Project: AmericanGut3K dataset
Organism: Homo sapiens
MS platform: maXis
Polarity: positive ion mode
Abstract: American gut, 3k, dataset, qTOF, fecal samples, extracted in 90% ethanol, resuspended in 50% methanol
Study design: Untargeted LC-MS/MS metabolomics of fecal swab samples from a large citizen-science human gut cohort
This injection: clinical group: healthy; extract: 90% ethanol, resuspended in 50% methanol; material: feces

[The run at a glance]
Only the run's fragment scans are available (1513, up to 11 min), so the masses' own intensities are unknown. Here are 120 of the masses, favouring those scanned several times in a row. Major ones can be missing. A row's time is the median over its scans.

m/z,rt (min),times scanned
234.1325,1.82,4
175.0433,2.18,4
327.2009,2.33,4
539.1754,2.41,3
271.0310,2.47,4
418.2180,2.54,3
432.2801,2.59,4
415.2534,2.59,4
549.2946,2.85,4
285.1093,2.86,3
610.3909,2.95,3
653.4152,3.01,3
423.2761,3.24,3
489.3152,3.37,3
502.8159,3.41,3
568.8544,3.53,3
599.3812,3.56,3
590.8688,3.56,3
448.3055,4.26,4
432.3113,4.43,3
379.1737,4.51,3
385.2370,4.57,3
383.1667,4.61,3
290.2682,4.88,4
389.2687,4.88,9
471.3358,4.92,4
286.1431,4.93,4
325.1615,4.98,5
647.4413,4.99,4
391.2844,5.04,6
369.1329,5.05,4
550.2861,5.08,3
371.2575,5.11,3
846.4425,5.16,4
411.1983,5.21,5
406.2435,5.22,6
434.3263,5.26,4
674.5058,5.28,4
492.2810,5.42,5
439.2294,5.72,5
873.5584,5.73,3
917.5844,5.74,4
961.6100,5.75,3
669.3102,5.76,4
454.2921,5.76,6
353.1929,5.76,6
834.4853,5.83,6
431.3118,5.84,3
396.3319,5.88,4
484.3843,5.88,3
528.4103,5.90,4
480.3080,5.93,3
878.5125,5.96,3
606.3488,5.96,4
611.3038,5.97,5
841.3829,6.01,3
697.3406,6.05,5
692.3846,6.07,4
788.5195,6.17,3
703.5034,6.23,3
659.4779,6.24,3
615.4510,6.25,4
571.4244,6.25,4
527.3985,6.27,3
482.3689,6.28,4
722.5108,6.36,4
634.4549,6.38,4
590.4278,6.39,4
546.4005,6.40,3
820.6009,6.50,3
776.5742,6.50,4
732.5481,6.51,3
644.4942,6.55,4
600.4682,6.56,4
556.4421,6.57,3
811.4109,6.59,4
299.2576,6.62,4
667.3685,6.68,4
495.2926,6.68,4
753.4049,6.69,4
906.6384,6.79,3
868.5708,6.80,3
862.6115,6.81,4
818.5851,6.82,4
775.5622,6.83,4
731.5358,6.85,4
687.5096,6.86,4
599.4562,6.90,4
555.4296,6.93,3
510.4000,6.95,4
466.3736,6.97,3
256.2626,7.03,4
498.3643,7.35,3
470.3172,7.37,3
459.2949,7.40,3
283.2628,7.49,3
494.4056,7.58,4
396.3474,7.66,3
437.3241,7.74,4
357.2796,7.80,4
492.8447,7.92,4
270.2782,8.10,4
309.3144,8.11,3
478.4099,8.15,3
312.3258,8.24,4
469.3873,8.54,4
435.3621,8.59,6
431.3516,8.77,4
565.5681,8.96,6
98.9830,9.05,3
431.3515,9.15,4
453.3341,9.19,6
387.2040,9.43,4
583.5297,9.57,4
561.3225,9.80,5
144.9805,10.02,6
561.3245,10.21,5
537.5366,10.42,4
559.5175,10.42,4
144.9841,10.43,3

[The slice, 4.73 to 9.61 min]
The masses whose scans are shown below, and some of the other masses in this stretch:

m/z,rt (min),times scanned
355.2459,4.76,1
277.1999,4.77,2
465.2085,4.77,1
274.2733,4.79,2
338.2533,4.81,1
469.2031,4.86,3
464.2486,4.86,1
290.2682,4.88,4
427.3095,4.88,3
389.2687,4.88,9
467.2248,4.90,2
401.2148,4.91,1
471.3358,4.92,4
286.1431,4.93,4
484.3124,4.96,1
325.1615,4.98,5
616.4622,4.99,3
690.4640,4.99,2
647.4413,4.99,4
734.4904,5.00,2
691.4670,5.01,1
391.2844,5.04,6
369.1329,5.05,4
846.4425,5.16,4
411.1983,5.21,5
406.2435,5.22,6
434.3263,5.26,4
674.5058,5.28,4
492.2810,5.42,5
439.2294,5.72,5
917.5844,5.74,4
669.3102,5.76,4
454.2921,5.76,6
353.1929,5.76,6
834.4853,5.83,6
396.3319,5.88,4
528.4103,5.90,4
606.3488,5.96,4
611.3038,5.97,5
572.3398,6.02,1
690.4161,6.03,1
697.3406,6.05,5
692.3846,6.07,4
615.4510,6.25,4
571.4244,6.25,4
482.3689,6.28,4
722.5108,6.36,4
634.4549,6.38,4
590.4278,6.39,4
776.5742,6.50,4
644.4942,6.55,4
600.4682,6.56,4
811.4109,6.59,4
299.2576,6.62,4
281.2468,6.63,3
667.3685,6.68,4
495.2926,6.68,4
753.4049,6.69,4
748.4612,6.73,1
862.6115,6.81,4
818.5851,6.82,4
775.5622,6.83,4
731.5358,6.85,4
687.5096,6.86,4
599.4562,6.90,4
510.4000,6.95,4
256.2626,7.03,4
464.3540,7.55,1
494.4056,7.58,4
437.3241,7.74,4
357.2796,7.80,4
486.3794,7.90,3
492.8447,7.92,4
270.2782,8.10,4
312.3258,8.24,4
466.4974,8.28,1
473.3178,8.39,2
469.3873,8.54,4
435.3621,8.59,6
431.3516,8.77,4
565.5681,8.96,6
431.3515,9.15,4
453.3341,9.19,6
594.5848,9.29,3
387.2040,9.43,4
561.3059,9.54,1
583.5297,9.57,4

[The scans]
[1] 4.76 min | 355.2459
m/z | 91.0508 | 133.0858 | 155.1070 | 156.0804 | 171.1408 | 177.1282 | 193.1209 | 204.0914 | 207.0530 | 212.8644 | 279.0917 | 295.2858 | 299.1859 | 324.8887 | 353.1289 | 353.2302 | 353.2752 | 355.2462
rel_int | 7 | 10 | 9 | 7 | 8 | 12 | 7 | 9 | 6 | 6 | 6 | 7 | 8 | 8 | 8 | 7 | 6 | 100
Best ion formula, uncertain: C18H36NaO5+. This ion alone may not settle the call.

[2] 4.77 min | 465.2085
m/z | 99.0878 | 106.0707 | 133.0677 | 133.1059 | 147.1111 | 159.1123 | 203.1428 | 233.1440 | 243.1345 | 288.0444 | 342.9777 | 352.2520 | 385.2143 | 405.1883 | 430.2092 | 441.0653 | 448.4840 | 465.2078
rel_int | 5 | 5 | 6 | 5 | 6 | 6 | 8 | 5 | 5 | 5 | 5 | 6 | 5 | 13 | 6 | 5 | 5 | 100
Precursor loses C2H4O2 to 405.1883.

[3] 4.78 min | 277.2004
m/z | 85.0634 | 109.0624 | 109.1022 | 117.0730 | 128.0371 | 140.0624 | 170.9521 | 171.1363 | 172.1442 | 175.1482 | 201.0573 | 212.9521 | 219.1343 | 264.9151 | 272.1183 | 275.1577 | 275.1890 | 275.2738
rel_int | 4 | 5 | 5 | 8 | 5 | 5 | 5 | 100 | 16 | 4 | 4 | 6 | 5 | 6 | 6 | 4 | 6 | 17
Best ion formula, uncertain: C14H29O5+. A better scan would help confirm this.

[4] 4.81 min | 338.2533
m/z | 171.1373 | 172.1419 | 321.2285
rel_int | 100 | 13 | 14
[M+NH4]+ of C16H32O6, probably 2-[2-[2-(2-hydroxyethoxy)ethoxy]ethoxy]ethyl octanoate, CCCCCCCC(=O)OCCOCCOCCOCCO.
Possible structures for C16H32O6 [M+NH4]+ (probability): 70% 2-[2-[2-(2-hydroxyethoxy)ethoxy]ethoxy]ethyl octanoate, CCCCCCCC(=O)OCCOCCOCCOCCO; 4% CCCCC(CC)C(=O)OCCOCCOCCOCCO; 26% other
Peak assignments: 171.1373 C10H19O2+; 321.2285 C16H33O6+ (loss of NH3)

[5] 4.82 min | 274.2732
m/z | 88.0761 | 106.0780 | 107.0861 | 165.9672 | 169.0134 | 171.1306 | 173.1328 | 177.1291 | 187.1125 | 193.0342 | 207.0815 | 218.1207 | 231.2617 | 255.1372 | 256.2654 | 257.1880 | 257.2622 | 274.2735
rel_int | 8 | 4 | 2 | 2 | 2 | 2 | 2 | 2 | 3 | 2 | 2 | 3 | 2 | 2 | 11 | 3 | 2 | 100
Likely formula C16H35NO2 ([M+H]+, ion C16H36NO2+).

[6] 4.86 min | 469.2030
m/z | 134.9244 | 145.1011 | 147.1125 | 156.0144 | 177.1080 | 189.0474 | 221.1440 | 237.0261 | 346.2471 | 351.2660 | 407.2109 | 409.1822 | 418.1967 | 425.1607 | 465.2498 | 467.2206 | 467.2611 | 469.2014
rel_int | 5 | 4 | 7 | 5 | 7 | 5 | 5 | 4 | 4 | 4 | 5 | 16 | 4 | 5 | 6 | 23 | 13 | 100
Best ion formula, uncertain: C21H34NaO10+. A better scan would help confirm this.

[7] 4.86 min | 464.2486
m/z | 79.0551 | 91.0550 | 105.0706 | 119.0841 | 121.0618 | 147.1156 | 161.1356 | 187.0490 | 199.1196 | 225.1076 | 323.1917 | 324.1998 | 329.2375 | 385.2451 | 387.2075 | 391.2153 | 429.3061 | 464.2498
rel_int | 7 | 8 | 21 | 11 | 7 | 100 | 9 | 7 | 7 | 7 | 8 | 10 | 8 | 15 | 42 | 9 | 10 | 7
Best ion formula, uncertain: C21H38NO10+. A better scan would help confirm this.
Peak assignments: 79.0551 C6H7+; 91.0550 C7H7+; 105.0706 C8H9+; 147.1156 C11H15+; 324.1998 C14H30NO7+ (loss of C7H8O3); 385.2451 C20H35NO6+•; 464.2498 C21H38NO10+ precursor

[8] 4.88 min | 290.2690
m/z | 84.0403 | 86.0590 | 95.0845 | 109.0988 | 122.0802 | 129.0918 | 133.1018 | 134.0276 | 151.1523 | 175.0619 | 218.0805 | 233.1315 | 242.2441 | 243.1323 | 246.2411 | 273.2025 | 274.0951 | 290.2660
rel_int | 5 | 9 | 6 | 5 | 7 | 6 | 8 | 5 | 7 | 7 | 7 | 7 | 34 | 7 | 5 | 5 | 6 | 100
Fragments with one fitting formula: 122.0802 C4H12NO3+, 86.0590 C4H8NO+.

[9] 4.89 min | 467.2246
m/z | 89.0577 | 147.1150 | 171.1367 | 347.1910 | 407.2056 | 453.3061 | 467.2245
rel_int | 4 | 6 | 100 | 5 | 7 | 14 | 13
Best ion formula, uncertain: C22H36NaO9+. A better scan would help confirm this.
Peak assignments: 171.1367 C10H19O2+; 467.2245 C22H36NaO9+ precursor

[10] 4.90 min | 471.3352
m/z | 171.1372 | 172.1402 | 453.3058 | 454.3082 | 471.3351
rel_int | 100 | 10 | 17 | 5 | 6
Formula candidates: C27H43N4O3+ 0.12.

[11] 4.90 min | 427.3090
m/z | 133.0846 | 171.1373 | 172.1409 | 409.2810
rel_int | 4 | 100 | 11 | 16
Formula candidates: C25H39N4O2+ 0.19; C22H43N4O2S+ 0.13.

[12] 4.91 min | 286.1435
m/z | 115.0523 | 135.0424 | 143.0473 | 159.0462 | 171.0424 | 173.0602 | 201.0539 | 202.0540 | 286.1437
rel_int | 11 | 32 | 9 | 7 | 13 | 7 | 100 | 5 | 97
The ion is C17H20NO3+. Class: Benzodioxoles. A better scan would help confirm this.
Peak assignments: 173.0602 C11H9O2+ (loss of C6H11NO); 201.0539 C12H9O3+ (loss of C5H11N); 286.1437 C17H20NO3+ precursor

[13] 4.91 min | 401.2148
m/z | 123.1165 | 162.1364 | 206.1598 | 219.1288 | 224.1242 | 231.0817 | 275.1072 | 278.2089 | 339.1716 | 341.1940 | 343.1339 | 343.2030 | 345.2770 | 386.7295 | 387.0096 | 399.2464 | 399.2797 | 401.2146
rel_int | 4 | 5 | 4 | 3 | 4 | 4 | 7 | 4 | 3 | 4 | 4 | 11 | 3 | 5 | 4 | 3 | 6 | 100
The ion is C18H34NaO8+. A better scan would help confirm this.

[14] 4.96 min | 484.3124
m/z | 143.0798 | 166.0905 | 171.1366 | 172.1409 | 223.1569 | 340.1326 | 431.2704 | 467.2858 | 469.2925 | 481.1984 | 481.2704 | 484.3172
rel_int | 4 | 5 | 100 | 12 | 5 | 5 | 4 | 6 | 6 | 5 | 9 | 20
[M+NH4]+ of C22H42O10, probably CCCCCCCC(=O)OCCOCCOCCOCCOCCOCCOCC(=O)O. A better scan would help confirm this.
Possible structures for C22H42O10 [M+NH4]+ (probability): 71% CCCCCCCC(=O)OCCOCCOCCOCCOCCOCCOCC(=O)O; 29% other
Peak assignments: 171.1366 C10H19O2+; 467.2858 C22H43O10+ (loss of NH3)

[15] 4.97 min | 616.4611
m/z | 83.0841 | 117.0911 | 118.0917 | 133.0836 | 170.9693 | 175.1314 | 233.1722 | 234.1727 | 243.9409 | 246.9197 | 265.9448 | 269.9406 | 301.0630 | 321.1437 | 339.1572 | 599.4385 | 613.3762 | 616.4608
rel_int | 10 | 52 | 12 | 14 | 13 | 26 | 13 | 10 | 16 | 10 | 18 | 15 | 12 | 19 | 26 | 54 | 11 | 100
The ion is C30H66NO11+. A better scan would help confirm this.

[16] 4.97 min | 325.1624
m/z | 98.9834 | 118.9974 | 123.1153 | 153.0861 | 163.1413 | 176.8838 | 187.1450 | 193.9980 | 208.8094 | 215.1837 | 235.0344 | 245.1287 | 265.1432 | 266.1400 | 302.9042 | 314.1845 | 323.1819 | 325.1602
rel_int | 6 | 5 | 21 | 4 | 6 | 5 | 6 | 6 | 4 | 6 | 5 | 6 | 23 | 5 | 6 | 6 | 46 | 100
Best ion formula, uncertain: C15H26NaO6+. A better scan would help confirm this.

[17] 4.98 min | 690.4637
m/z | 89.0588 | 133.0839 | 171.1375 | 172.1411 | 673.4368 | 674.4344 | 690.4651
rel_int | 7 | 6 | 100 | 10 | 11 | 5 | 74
[M+NH4]+ of C32H64O14, probably CCCCCCCC(=O)OCCOCCOCCOCCOCCOCCOCCOCCOCCOCCOCCOCCO.
Possible structures for C32H64O14 [M+NH4]+ (probability): 78% CCCCCCCC(=O)OCCOCCOCCOCCOCCOCCOCCOCCOCCOCCOCCOCCO; 22% other
Peak assignments: 89.0588 C4H9O2+; 171.1375 C10H19O2+; 673.4368 C32H65O14+ (loss of NH3); 674.4344 C31H64NO14+ (loss of CH4); 690.4651 C32H68NO14+ precursor

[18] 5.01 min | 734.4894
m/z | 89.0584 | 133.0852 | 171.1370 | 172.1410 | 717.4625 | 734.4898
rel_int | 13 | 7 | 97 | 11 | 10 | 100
[M+NH4]+ of C34H68O15, probably CCCCCCCC(=O)OCCOCCOCCOCCOCCOCCOCCOCCOCCOCCOCCOCCOCCO. Class: Fatty Acyls.
Possible structures for C34H68O15 [M+NH4]+ (probability): 74% CCCCCCCC(=O)OCCOCCOCCOCCOCCOCCOCCOCCOCCOCCOCCOCCOCCO; 4% CCCCC(CC)C(=O)OCCOCCOCCOCCOCCOCCOCCOCCOCCOCCOCCOCCOCCO; 22% other
Peak assignments: 133.0852 C6H13O3+; 171.1370 C10H19O2+; 717.4625 C34H69O15+ (loss of NH3); 734.4898 C34H72NO15+ precursor

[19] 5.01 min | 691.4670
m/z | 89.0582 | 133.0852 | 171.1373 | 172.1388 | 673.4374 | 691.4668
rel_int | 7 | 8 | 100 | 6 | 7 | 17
Tentatively CCCCCCCC(=O)OCCOCCOCCOCCOCCOCCOCCOCCOCCOCCOCCOCCO (C32H64O14, [M+NH4]+). What was isolated is the M+1 isotope of that ion.

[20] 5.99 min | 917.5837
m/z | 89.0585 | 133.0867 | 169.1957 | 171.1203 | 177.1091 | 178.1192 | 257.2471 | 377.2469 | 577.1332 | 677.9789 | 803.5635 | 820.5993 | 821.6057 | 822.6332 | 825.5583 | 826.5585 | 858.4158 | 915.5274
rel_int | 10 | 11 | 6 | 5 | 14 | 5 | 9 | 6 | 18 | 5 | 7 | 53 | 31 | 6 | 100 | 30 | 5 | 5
Fragments with one fitting formula: 169.1957 C12H25+, 133.0867 C6H13O3+.

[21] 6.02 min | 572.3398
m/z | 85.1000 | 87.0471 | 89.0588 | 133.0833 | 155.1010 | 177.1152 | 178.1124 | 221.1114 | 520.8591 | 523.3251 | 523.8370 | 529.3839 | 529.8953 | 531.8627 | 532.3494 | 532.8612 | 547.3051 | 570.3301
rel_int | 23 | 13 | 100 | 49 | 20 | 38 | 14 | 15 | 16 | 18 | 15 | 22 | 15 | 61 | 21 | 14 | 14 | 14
[M+H]+ of C24H49N3O12, probably [N-]=[N+]=NCCOCCOCCOCCOCCOCCOCCOCCOCCOCCOCCOCCO.

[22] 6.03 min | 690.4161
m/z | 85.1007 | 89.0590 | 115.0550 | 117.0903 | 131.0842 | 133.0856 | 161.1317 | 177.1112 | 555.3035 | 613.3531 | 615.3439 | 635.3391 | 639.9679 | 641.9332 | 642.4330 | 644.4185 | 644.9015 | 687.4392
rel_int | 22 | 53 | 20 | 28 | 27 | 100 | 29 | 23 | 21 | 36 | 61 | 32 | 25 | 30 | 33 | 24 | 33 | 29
Fragments with one fitting formula: 161.1317 C12H17+, 115.0550 C9H7+, 89.0590 C4H9O2+, 85.1007 C6H13+.

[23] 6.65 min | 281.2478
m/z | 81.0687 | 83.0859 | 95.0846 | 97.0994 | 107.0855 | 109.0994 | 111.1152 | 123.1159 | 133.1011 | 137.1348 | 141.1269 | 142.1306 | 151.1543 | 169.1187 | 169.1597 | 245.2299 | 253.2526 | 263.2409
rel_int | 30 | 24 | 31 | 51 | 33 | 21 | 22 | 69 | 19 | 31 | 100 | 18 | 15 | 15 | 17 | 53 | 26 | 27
The ion is C18H33O2+.
Peak assignments: 81.0687 C6H9+; 83.0859 C6H11+ (loss of C12H22O2); 95.0846 C7H11+ (loss of C11H22O2); 107.0855 C8H11+ (loss of C10H22O2); 123.1159 C9H15+ (loss of C9H18O2); 133.1011 C10H13+; 141.1269 C9H17O+ (loss of C9H16O); 253.2526 C17H33O+ (loss of CO)

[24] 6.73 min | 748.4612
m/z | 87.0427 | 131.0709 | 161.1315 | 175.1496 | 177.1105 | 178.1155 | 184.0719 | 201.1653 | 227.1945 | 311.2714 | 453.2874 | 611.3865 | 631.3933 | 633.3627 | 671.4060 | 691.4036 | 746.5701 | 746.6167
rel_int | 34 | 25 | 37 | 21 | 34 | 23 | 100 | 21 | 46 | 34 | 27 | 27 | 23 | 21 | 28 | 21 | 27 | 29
Fragments with one fitting formula: 161.1315 C12H17+, 131.0709 C6H11O3+.

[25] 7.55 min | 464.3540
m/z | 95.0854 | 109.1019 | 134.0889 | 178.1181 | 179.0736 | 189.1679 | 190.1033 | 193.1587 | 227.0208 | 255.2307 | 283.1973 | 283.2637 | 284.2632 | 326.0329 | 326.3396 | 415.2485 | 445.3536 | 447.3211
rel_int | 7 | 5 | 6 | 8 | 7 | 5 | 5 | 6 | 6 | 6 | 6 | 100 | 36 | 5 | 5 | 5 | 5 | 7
Fragments with one fitting formula: 109.1019 C8H13+, 95.0854 C7H11+.

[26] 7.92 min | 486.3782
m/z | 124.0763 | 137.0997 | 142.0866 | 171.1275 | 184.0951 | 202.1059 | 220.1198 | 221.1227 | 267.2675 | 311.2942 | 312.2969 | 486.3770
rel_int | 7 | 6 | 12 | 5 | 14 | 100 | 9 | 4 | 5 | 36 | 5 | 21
Best ion formula, uncertain: C27H52NO6+.
Peak assignments: 124.0763 C7H10NO+; 142.0866 C7H12NO2+; 202.1059 C9H16NO4+; 267.2675 C18H35O+; 311.2942 C20H39O2+ (loss of C7H13NO4); 486.3770 C27H52NO6+ precursor

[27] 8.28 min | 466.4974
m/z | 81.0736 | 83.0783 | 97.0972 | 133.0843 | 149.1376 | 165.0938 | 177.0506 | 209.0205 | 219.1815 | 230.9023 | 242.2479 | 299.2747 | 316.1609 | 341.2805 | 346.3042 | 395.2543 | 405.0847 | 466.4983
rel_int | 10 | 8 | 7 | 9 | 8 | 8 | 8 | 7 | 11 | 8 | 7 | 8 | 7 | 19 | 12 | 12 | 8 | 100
Best ion formula, uncertain: C31H64NO+. A better scan would help confirm this.

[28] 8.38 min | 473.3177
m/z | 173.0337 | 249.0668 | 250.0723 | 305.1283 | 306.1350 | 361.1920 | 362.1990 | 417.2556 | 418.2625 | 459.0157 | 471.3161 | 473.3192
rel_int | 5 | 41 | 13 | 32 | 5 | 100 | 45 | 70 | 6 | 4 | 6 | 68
Likely formula C29H45O3P ([M+H]+, ion C29H46O3P+).
Possible structures for C29H45O3P [M+H]+ (probability): 25% CC(C)(C)c1ccc(OP(C)(=O)Oc2ccc(C(C)(C)C)cc2C(C)(C)C)c(C(C)(C)C)c1; 14% bis(2,4-ditert-butylphenyl) methyl phosphite, COP(Oc1ccc(C(C)(C)C)cc1C(C)(C)C)Oc1ccc(C(C)(C)C)cc1C(C)(C)C; 11% Cc1cc(C(C)(C)C)c(OP(O)Oc2ccc(C(C)(C)C)cc2C(C)(C)C)c(C(C)(C)C)c1; 50% other
Peak assignments: 249.0668 C13H14O3P+; 305.1283 C17H22O3P+ (loss of C12H24); 361.1920 C21H30O3P+ (loss of C8H16); 362.1990 C21H31O3P+•; 417.2556 C25H38O3P+ (loss of C4H8); 473.3192 C29H46O3P+ precursor

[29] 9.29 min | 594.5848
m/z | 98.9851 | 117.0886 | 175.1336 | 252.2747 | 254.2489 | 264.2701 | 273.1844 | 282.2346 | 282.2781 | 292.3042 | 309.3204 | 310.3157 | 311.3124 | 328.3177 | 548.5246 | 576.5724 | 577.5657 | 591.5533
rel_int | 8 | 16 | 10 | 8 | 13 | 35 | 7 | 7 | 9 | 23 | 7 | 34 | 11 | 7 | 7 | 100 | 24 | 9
ceramide; Cer 18:1;O2/20:0; C38H75NO3; [M+H]+.
Peak assignments: 175.1336 C9H19O3+; 254.2489 C16H32NO+; 282.2781 C18H36NO+; 576.5724 C38H74NO2+ (loss of H2O)

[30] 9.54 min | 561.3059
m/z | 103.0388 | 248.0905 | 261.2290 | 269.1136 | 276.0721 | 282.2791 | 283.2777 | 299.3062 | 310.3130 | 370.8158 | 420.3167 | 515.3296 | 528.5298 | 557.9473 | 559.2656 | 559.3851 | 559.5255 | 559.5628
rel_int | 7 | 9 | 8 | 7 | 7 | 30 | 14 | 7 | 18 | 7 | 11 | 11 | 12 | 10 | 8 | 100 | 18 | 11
Fragments with one fitting formula: 103.0388 C4H7O3+.

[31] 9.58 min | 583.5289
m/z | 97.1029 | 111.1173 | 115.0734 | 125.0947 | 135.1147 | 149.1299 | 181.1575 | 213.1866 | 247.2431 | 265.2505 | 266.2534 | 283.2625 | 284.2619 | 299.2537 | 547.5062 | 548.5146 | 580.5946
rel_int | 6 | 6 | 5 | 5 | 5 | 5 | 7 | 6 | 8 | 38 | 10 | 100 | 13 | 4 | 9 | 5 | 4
Likely formula C36H70O5 ([M+H]+, ion C36H71O5+).
Possible structures for C36H70O5 [M+H]+ (probability): 13% 12-(12-hydroxyoctadecanoyloxy)octadecanoic acid, CCCCCCC(O)CCCCCCCCCCC(=O)OC(CCCCCC)CCCCCCCCCCC(=O)O; 6% 12-(7-hydroxyoctadecanoyloxy)octadecanoic acid, CCCCCCCCCCCC(O)CCCCCC(=O)OC(CCCCCC)CCCCCCCCCCC(=O)O; 81% other
Peak assignments: 111.1173 C8H15+; 181.1575 C12H21O+; 247.2431 C18H31+; 265.2505 C18H33O+; 283.2625 C18H35O2+; 547.5062 C36H67O3+ (loss of 2 H2O)

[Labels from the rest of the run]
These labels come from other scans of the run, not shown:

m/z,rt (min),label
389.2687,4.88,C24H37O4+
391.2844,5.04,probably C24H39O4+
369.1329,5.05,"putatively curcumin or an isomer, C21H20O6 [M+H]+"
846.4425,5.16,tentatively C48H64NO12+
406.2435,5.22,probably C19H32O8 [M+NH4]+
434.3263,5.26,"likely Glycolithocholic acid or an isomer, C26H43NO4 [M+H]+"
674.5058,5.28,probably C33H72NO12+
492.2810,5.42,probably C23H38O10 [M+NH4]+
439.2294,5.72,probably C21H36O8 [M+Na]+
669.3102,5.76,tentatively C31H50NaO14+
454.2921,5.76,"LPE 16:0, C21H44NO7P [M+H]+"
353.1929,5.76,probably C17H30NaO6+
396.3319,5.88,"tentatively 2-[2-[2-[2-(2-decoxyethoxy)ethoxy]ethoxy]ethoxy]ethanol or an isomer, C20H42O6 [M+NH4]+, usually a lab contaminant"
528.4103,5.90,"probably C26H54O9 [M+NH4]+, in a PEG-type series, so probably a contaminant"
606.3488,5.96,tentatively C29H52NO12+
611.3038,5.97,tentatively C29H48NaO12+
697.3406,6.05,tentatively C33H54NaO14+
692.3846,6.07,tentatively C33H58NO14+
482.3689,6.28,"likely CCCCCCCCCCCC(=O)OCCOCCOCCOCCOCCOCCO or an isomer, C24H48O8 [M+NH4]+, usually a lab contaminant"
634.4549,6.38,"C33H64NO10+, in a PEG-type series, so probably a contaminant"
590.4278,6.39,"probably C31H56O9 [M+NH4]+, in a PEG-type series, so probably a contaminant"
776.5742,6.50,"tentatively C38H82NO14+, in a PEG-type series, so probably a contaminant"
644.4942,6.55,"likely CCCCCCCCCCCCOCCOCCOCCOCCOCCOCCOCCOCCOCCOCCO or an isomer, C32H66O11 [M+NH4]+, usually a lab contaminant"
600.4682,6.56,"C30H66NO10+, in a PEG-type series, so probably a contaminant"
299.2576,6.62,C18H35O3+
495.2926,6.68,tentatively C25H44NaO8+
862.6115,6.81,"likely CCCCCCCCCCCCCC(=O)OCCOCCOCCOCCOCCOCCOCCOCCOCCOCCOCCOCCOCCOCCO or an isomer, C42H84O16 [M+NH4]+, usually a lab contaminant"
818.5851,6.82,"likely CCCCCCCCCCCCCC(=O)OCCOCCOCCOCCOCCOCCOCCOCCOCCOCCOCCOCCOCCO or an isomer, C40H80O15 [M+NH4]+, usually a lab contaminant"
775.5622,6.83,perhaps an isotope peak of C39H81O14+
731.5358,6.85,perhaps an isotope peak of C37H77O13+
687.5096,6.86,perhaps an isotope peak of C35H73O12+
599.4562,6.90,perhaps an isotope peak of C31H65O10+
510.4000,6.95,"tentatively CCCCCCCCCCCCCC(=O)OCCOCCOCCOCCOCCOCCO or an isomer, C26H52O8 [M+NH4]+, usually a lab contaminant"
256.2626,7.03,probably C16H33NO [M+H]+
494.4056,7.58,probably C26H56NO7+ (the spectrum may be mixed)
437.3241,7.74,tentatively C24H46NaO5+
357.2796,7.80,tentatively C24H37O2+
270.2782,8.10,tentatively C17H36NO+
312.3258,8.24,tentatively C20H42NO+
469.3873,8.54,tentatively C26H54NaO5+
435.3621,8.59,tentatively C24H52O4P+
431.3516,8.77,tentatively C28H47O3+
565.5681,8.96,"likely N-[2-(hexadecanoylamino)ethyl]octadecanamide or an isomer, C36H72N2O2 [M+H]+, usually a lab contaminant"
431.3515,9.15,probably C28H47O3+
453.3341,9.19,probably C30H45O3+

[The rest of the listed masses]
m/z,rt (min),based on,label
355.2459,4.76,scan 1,tentatively C18H36NaO5+
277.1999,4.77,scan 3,tentatively C14H29O5+
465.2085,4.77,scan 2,no label
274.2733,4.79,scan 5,probably C16H35NO2 [M+H]+
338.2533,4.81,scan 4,"likely 2-[2-[2-(2-hydroxyethoxy)ethoxy]ethoxy]ethyl octanoate, C16H32O6 [M+NH4]+, usually a lab contaminant"
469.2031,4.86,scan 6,tentatively C21H34NaO10+
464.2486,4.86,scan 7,tentatively C21H38NO10+
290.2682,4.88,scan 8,no label
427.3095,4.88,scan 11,no label
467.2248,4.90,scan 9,tentatively C22H36NaO9+
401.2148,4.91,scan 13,probably C18H34NaO8+
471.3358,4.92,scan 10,no label
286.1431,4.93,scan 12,probably C17H20NO3+
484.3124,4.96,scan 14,"likely CCCCCCCC(=O)OCCOCCOCCOCCOCCOCCOCC(=O)O, C22H42O10 [M+NH4]+, usually a lab contaminant"
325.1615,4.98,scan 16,tentatively C15H26NaO6+
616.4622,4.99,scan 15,probably C30H66NO11+
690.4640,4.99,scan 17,"likely CCCCCCCC(=O)OCCOCCOCCOCCOCCOCCOCCOCCOCCOCCOCCOCCO, C32H64O14 [M+NH4]+, usually a lab contaminant"
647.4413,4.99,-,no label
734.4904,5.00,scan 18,"likely CCCCCCCC(=O)OCCOCCOCCOCCOCCOCCOCCOCCOCCOCCOCCOCCOCCO, C34H68O15 [M+NH4]+, usually a lab contaminant"
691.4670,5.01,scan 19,perhaps an isotope peak of C32H68NO14+
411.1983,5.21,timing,probably [M+Na]+ of the molecule that gives 406.2435 (C19H32O8)
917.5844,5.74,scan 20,no label
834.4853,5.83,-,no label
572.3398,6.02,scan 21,"likely [N-]=[N+]=NCCOCCOCCOCCOCCOCCOCCOCCOCCOCCOCCOCCO, C24H49N3O12 [M+H]+, usually a lab contaminant"
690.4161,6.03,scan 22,no label
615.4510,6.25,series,"probably an ethoxylated polymer, one of a series with steps of C2H4O"
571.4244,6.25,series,"probably an ethoxylated polymer, one of a series with steps of C2H4O"
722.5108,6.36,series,"probably an ethoxylated polymer, one of a series with steps of C2H4O"
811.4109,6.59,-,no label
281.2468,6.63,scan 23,C18H33O2+
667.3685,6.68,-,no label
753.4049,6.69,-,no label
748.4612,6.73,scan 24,no label
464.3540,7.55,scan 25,no label
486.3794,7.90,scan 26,tentatively C27H52NO6+
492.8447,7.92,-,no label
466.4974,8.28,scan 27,tentatively C31H64NO+
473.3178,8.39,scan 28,probably C29H45O3P [M+H]+
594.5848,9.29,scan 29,"Cer 18:1;O2/20:0, C38H75NO3 [M+H]+"
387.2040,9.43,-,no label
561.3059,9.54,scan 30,no label
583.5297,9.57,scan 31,probably C36H70O5 [M+H]+

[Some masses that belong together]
- At 5.22 min, 2 masses probably come from one molecule, C19H32O8: 406.2435 [M+NH4]+ and 411.1983 [M+Na]+.